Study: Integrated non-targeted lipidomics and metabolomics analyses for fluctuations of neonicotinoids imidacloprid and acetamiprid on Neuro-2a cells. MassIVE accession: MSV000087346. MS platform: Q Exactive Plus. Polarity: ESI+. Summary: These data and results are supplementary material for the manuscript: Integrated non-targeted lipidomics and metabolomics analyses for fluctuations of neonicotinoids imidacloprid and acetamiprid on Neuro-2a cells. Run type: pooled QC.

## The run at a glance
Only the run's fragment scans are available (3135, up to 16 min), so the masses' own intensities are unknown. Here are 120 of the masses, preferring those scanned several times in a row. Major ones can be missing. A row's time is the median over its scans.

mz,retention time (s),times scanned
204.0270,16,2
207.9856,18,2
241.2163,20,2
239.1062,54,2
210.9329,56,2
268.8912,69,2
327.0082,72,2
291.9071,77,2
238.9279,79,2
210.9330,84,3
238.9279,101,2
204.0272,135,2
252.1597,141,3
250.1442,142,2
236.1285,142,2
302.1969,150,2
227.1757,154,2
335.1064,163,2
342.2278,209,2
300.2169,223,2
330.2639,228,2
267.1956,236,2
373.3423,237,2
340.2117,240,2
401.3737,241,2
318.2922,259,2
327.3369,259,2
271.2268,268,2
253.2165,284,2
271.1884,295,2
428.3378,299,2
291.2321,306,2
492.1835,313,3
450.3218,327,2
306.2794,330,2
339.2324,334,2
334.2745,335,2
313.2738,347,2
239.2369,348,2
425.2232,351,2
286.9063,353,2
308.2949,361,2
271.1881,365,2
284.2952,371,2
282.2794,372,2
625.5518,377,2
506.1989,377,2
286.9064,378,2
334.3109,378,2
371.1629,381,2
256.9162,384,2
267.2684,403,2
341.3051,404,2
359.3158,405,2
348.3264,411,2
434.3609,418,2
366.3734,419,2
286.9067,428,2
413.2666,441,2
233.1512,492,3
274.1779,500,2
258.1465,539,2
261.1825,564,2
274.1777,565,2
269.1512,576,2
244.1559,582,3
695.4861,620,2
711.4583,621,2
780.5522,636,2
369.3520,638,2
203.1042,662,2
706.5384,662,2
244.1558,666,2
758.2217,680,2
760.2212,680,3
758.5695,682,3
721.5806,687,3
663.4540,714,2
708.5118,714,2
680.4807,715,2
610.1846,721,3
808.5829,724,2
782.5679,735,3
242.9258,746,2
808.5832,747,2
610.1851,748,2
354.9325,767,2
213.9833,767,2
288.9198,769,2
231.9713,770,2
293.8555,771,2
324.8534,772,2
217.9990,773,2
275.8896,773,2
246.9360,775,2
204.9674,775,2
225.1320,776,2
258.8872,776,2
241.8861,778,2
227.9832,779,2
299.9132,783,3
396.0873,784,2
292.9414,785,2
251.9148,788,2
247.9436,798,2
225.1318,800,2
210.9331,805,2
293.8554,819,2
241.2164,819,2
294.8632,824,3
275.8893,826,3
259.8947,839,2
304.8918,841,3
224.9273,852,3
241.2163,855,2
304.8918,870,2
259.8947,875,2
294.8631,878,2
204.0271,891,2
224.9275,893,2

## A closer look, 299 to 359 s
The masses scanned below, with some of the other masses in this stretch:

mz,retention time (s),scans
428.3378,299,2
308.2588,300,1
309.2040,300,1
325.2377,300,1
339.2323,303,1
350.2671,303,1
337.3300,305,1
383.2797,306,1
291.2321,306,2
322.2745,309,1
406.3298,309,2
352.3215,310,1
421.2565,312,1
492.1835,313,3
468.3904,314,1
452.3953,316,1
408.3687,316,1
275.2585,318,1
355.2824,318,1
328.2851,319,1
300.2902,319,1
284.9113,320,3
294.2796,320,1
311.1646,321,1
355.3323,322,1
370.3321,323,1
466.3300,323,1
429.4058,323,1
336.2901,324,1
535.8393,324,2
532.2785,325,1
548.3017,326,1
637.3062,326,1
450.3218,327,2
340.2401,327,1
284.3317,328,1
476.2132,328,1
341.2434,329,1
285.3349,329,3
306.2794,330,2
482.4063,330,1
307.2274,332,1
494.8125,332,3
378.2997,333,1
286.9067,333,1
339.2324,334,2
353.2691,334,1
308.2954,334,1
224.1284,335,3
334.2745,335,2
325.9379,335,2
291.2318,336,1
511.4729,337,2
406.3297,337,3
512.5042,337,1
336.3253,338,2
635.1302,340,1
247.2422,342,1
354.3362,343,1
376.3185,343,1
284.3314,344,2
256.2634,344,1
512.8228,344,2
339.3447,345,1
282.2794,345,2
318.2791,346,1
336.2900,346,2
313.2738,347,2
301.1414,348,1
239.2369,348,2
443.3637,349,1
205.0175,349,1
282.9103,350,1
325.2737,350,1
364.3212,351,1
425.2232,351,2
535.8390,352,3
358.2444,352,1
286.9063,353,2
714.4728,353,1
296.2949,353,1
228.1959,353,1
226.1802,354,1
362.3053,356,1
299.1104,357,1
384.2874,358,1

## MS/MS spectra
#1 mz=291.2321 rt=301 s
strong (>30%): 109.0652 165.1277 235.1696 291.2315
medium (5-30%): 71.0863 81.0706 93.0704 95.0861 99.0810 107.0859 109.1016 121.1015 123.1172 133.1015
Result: Ion formula C19H31O2+; adduct and structure open. Estimated probability 1.00.
Assigned peaks:
  71.0863 C5H11+
  81.0706 C6H9+
  93.0704 C7H9+
  95.0861 C7H11+
  99.0810 C6H11O+
  107.0859 C8H11+
  109.0652 C7H9O+
  109.1016 C8H13+
  121.1015 C9H13+
  123.1172 C9H15+
  133.1015 C10H13+
  165.1277 C11H17O+
  235.1696 C15H23O2+ (loss of C4H8)
  291.2315 precursor

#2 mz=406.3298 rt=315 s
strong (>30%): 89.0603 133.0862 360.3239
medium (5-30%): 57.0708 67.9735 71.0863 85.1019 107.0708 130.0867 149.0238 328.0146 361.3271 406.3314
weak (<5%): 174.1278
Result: Ion formula probably C23H45NNaO3+. This ion alone may not settle the call. Estimated probability 0.86.
Assigned peaks:
  57.0708 C4H9+
  71.0863 C5H11+
  85.1019 C6H13+
  107.0708 C4H11O3+
  130.0867 C6H12NO2+
  174.1278 C12H16N+
  360.3239 C22H43NNaO+ (loss of CH2O2)
  406.3314 precursor

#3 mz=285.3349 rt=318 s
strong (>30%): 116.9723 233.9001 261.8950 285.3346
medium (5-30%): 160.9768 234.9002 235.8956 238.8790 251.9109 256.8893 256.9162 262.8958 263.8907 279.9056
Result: Reads as inorganic or metal-containing ion. Estimated probability 0.80.

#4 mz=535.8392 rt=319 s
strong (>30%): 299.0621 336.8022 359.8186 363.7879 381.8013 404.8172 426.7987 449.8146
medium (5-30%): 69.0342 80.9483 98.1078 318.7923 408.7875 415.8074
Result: Reads as inorganic or metal-containing ion. Estimated probability 0.80.

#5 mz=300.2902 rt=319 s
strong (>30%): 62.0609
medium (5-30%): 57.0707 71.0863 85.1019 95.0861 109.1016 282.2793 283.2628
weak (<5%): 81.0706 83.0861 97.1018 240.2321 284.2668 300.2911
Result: [M+H]+ of C18H37NO2; probably Palmitoylethanolamide, CCCCCCCCCCCCCCCC(=O)NCCO or a near isomer. Estimated probability 0.87. Class: Organonitrogen compounds.
Assigned peaks:
  57.0707 C4H9+
  62.0609 C2H8NO+
  71.0863 C5H11+
  85.1019 C6H13+
  95.0861 C7H11+
  109.1016 C8H13+
  282.2793 C18H36NO+ (loss of H2O)
  300.2911 precursor

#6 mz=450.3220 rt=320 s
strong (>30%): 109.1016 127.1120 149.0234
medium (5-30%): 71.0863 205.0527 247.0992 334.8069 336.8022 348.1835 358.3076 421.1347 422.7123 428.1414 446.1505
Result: Ion formula probably C26H44NO5+.

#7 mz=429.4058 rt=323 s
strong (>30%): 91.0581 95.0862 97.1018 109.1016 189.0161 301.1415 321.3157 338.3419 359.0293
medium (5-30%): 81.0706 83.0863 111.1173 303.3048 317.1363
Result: Ion formula probably C25H53N2O3+. A better scan would help confirm this. Estimated probability 0.75.
Assigned peaks:
  81.0706 C6H9+
  83.0863 C6H11+
  95.0862 C7H11+
  97.1018 C7H13+
  109.1016 C8H13+
  111.1173 C8H15+
  303.3048 C22H39+
  321.3157 C22H41O+
  338.3419 C22H44NO+ (loss of C3H9NO2)

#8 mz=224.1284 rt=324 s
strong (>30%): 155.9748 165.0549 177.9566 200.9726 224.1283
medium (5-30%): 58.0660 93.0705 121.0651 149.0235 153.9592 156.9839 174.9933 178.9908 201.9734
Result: Ion formula probably C12H18NO3+. Some main peaks are unassigned, so the spectrum may be mixed.

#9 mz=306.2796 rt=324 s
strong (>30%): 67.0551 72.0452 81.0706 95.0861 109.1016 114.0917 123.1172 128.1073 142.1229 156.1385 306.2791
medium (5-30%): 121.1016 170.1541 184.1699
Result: Likely the lipid FA 18:3 amide of dimethylamine (C20H35NO, [M+H]+). Estimated probability 0.82.
Assigned peaks:
  67.0551 C5H7+
  72.0452 C3H6NO+
  81.0706 C6H9+
  95.0861 C7H11+
  109.1016 C8H13+
  114.0917 C6H12NO+
  121.1016 C9H13+
  123.1172 C9H15+
  128.1073 C7H14NO+
  142.1229 C8H16NO+
  156.1385 C9H18NO+
  170.1541 C10H20NO+
  184.1699 C11H22NO+
  306.2791 precursor

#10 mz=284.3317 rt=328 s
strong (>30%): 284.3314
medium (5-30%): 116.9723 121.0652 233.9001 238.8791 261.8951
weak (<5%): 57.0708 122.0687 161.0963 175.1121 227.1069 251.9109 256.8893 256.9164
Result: Reads as inorganic or metal-containing ion. A better scan would help confirm this. Estimated probability 0.78.

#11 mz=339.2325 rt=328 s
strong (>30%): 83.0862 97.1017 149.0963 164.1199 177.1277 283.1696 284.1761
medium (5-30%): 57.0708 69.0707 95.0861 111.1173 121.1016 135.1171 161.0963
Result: Losses from the precursor: C4H8 to 283.1696. By mass alone: 149.0963 C10H13O+, 135.1171 C10H15+, 121.1016 C9H13+, 111.1173 C8H15+, 97.1017 C7H13+, 95.0861 C7H11+, 83.0862 C6H11+, 69.0707 C5H9+.

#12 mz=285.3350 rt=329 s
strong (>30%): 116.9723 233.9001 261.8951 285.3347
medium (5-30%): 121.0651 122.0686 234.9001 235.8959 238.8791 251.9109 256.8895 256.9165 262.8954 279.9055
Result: Reads as inorganic or metal-containing ion. Estimated probability 0.80.

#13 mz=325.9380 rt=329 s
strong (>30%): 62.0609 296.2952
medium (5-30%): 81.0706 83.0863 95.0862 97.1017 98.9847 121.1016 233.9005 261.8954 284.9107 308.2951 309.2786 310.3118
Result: Reads as inorganic or metal-containing ion. A better scan would help confirm this. Estimated probability 0.78.

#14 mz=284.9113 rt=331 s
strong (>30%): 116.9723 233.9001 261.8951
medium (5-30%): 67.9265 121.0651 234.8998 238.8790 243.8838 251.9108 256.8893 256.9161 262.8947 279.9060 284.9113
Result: Reads as inorganic or metal-containing ion. Estimated probability 0.80.

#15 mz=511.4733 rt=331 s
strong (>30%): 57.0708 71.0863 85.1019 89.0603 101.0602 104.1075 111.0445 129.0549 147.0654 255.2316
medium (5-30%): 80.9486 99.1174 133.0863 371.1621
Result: Ion formula C32H63O4+; adduct and structure open. Estimated probability 0.95. Class: Fatty Acyls. A better scan would help confirm this.
Assigned peaks:
  57.0708 C4H9+
  71.0863 C5H11+
  85.1019 C6H13+
  99.1174 C7H15+
  101.0602 C5H9O2+
  111.0445 C6H7O2+
  129.0549 C6H9O3+
  147.0654 C6H11O4+

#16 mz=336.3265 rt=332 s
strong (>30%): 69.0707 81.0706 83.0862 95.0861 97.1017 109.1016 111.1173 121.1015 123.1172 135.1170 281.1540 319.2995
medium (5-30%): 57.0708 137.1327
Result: Ion formula probably C22H42NO+. Estimated probability 0.75.
Assigned peaks:
  57.0708 C4H9+
  69.0707 C5H9+
  81.0706 C6H9+
  83.0862 C6H11+
  95.0861 C7H11+
  97.1017 C7H13+
  109.1016 C8H13+
  111.1173 C8H15+
  121.1015 C9H13+
  123.1172 C9H15+
  135.1170 C10H15+
  137.1327 C10H17+
  319.2995 C22H39O+ (loss of NH3)

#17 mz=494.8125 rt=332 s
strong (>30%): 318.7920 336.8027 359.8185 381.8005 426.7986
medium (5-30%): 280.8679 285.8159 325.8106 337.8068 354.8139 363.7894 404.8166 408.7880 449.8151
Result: Reads as inorganic or metal-containing ion. Estimated probability 0.80.

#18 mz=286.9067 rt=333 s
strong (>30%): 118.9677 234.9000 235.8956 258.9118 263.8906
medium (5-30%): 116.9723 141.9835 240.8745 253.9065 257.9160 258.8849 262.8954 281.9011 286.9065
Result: Reads as inorganic or metal-containing ion. Estimated probability 0.80.

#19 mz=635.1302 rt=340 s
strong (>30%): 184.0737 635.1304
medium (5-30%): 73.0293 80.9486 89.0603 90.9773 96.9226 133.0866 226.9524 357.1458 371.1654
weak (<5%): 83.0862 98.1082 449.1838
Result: By mass alone: 133.0866 C6H13O3+, 89.0603 C4H9O2+, 73.0293 C3H5O2+. Often a marker: 89.0603 (polyethylene glycol unit); isomers are possible.

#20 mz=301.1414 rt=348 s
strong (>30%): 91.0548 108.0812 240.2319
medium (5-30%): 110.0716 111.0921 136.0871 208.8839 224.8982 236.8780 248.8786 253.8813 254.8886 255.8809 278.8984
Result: By mass alone: 136.0871 C7H10N3+, 111.0921 C6H11N2+, 110.0716 C5H8N3+, 108.0812 C7H10N+, 91.0548 C7H7+. Often a marker: 91.0548 (benzyl or tropylium); isomers are possible.

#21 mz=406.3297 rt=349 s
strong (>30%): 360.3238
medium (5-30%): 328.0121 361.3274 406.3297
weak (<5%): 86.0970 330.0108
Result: Ion formula probably C23H45NNaO3+. A better scan would help confirm this. Estimated probability 0.75.
Assigned peaks:
  86.0970 C5H12N+
  360.3238 C22H43NNaO+ (loss of CH2O2)
  406.3297 precursor
Possible structures for C23H45NO3 [M+Na]+ (probability):
  Serinolamide A, CCCCCCCCCCCCCC=CCCC(=O)N(C)C(CO)COC: 0.19
  11-(dodecanoylamino)undecanoic acid, CCCCCCCCCCCC(=O)NCCCCCCCCCCC(=O)O: 0.03
  something else: 0.78

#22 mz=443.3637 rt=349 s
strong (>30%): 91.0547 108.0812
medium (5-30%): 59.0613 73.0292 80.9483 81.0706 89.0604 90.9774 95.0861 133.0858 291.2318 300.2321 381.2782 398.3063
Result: Candidate ion formulas, none certain: C28H47N2O2+ 0.72. Top candidate: [M+H]+ of C28H46N2O2. Assuming C28H47N2O2+: fragments: 398.3063 C26H40NO2+, 291.2318 C19H31O2+, 108.0812 C7H10N+, 95.0861 C7H11+, 91.0547 C7H7+, 81.0706 C6H9+, 73.0292 C3H5O2+, 59.0613 C2H7N2+. Losses from the precursor: C2H7N to 398.3063.

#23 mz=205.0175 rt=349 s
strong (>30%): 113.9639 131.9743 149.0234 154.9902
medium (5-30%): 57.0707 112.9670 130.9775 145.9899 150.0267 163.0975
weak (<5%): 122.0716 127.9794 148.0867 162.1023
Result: Likely iron adduct ion: FeC7H9N4+. Estimated probability 0.86.

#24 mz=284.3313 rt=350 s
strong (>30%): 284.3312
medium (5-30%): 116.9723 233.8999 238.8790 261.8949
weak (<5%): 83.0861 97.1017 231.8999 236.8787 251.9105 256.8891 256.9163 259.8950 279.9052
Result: Reads as inorganic or metal-containing ion. A better scan would help confirm this. Estimated probability 0.78.

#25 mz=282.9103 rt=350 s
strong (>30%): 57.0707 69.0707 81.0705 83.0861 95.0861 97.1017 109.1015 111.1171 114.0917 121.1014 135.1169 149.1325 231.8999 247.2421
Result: Reads as inorganic or metal-containing ion. A better scan would help confirm this. Estimated probability 0.77.

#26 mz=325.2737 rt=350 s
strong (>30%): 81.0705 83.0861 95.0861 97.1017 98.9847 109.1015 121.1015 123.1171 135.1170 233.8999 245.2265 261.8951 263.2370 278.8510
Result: Ion formula C20H37O3+; adduct and structure open. Estimated probability 0.99. Class: Fatty Acyls.
Assigned peaks:
  81.0705 C6H9+
  83.0861 C6H11+
  95.0861 C7H11+
  97.1017 C7H13+
  109.1015 C8H13+
  121.1015 C9H13+
  123.1171 C9H15+
  135.1170 C10H15+
  245.2265 C18H29+
  263.2370 C18H31O+ (loss of C2H6O2)

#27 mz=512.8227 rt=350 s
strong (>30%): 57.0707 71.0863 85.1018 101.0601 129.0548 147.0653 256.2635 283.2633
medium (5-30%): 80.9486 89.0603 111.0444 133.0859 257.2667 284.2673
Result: By mass alone: 129.0548 C6H9O3+, 111.0444 C6H7O2+, 101.0601 C5H9O2+, 89.0603 C4H9O2+, 85.1018 C6H13+, 71.0863 C5H11+. Often a marker: 89.0603 (polyethylene glycol unit); isomers are possible.

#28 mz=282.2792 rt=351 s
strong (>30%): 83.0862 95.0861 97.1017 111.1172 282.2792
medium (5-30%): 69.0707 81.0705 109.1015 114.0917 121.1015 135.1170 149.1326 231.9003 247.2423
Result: Likely formula C18H35NO ([M+H]+, ion C18H36NO+). Estimated probability 0.71. Class: Fatty Acyls.
Assigned peaks:
  69.0707 C5H9+
  81.0705 C6H9+
  83.0862 C6H11+
  95.0861 C7H11+
  97.1017 C7H13+
  109.1015 C8H13+
  111.1172 C8H15+
  114.0917 C6H12NO+
  121.1015 C9H13+
  135.1170 C10H15+
  149.1326 C11H17+
  247.2423 C18H31+ (loss of H2O + NH3)
  282.2792 precursor

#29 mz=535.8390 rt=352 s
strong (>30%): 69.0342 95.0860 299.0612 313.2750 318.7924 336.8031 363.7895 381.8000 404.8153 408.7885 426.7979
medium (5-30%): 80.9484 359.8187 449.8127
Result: Reads as inorganic or metal-containing ion. Estimated probability 0.80.

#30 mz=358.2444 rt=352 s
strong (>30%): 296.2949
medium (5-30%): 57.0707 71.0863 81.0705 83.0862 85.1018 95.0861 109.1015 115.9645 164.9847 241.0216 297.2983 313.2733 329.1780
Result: By mass alone: 109.1015 C8H13+, 95.0861 C7H11+, 85.1018 C6H13+, 83.0862 C6H11+, 81.0705 C6H9+, 71.0863 C5H11+.

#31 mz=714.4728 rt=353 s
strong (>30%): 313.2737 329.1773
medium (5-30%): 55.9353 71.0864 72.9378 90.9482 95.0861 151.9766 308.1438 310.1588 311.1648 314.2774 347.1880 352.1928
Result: By mass alone: 95.0861 C7H11+, 71.0864 C5H11+.

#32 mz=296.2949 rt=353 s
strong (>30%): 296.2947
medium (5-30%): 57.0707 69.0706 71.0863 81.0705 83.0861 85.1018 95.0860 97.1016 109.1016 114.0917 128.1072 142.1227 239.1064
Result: Tentatively the lipid FA 19:1 amide (C19H37NO, [M+H]+). Estimated probability 0.52.
Assigned peaks:
  57.0707 C4H9+
  69.0706 C5H9+
  71.0863 C5H11+
  81.0705 C6H9+
  83.0861 C6H11+
  85.1018 C6H13+
  95.0860 C7H11+
  97.1016 C7H13+
  109.1016 C8H13+
  114.0917 C6H12NO+
  128.1072 C7H14NO+
  142.1227 C8H16NO+
  296.2947 precursor

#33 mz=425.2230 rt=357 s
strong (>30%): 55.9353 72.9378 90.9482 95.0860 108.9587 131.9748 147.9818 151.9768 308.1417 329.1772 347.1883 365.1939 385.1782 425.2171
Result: By mass alone: 95.0860 C7H11+.

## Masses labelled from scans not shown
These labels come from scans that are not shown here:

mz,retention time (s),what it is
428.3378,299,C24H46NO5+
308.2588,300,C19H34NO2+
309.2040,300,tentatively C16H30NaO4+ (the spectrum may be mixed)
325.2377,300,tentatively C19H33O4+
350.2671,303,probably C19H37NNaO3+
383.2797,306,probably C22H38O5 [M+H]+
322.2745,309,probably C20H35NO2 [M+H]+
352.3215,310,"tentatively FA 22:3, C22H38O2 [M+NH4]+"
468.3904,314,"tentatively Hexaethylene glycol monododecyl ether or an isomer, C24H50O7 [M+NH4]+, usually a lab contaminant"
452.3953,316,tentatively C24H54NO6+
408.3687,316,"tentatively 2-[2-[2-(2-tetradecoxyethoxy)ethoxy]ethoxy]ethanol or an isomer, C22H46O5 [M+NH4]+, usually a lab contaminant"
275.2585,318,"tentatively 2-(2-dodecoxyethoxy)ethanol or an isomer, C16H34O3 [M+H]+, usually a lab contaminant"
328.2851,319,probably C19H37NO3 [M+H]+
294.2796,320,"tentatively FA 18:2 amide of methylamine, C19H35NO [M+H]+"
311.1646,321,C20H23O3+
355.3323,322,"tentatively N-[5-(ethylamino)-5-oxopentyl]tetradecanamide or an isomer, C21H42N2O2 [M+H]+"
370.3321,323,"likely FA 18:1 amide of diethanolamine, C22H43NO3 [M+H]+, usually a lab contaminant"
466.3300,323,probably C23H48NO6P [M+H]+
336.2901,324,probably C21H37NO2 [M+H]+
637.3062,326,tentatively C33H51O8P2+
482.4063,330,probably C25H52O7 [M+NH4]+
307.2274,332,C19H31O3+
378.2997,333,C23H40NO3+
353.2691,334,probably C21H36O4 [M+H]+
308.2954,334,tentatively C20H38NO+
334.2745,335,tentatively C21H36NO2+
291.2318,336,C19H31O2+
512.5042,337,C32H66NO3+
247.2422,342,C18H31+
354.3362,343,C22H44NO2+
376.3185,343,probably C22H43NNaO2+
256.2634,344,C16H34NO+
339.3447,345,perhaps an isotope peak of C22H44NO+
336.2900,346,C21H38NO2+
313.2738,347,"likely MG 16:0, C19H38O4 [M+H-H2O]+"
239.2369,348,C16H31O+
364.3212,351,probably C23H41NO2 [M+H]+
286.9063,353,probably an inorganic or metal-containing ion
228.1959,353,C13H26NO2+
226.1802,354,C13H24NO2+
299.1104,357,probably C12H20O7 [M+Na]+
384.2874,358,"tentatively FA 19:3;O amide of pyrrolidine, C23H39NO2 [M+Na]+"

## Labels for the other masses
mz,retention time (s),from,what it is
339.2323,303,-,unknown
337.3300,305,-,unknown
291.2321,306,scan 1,C19H31O2+
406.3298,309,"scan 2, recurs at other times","tentatively C23H45NNaO3+ (perhaps background, or a peak's tail)"
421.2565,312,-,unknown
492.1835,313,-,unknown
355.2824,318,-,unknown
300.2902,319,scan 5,"likely Palmitoylethanolamide or an isomer, C18H37NO2 [M+H]+"
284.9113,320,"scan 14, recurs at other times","probably an inorganic or metal-containing ion (perhaps background, or a peak's tail)"
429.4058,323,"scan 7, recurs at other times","tentatively C25H53N2O3+ (perhaps background, or a peak's tail)"
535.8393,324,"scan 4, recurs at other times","probably an inorganic or metal-containing ion (perhaps background, or a peak's tail)"
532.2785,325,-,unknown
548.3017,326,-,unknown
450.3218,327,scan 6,tentatively C26H44NO5+
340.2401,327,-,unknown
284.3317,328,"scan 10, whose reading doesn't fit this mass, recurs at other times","unknown (perhaps background, or a peak's tail)"
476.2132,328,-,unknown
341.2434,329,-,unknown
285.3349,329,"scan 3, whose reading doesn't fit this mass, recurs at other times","unknown (perhaps background, or a peak's tail)"
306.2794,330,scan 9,"likely FA 18:3 amide of dimethylamine, C20H35NO [M+H]+"
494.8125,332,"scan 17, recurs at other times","probably an inorganic or metal-containing ion (perhaps background, or a peak's tail)"
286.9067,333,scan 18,probably an inorganic or metal-containing ion
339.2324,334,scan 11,unknown
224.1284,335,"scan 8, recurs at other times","tentatively C12H18NO3+ (the spectrum may be mixed) (perhaps background, or a peak's tail)"
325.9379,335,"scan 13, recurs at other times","probably an inorganic or metal-containing ion (perhaps background, or a peak's tail)"
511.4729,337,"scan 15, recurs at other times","probably C32H63O4+ (perhaps background, or a peak's tail)"
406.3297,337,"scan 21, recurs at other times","tentatively C23H45NNaO3+ (perhaps background, or a peak's tail)"
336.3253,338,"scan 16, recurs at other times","tentatively C22H42NO+ (perhaps background, or a peak's tail)"
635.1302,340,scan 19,unknown
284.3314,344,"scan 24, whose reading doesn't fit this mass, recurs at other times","unknown (perhaps background, or a peak's tail)"
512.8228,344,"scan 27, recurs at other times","unknown (perhaps background, or a peak's tail)"
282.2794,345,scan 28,probably C18H35NO [M+H]+
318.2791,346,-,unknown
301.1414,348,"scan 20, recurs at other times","unknown (perhaps background, or a peak's tail)"
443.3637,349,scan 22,unknown
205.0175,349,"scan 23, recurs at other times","probably an iron adduct ion (perhaps background, or a peak's tail)"
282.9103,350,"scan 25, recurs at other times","probably an inorganic or metal-containing ion (perhaps background, or a peak's tail)"
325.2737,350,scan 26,C20H37O3+
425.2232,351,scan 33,unknown
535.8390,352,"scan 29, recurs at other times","probably an inorganic or metal-containing ion (perhaps background, or a peak's tail)"
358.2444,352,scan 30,unknown
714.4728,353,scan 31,unknown
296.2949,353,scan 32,"tentatively FA 19:1 amide, C19H37NO [M+H]+, usually a lab contaminant"
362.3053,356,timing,probably [M+H]+ of the molecule that gives 384.2874 (tentatively FA 19:3;O amide of pyrrolidine)

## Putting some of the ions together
- At 358 s, 2 masses probably come from one molecule, tentatively FA 19:3;O amide of pyrrolidine (C23H39NO2): 384.2874 [M+Na]+ and 362.3053 [M+H]+.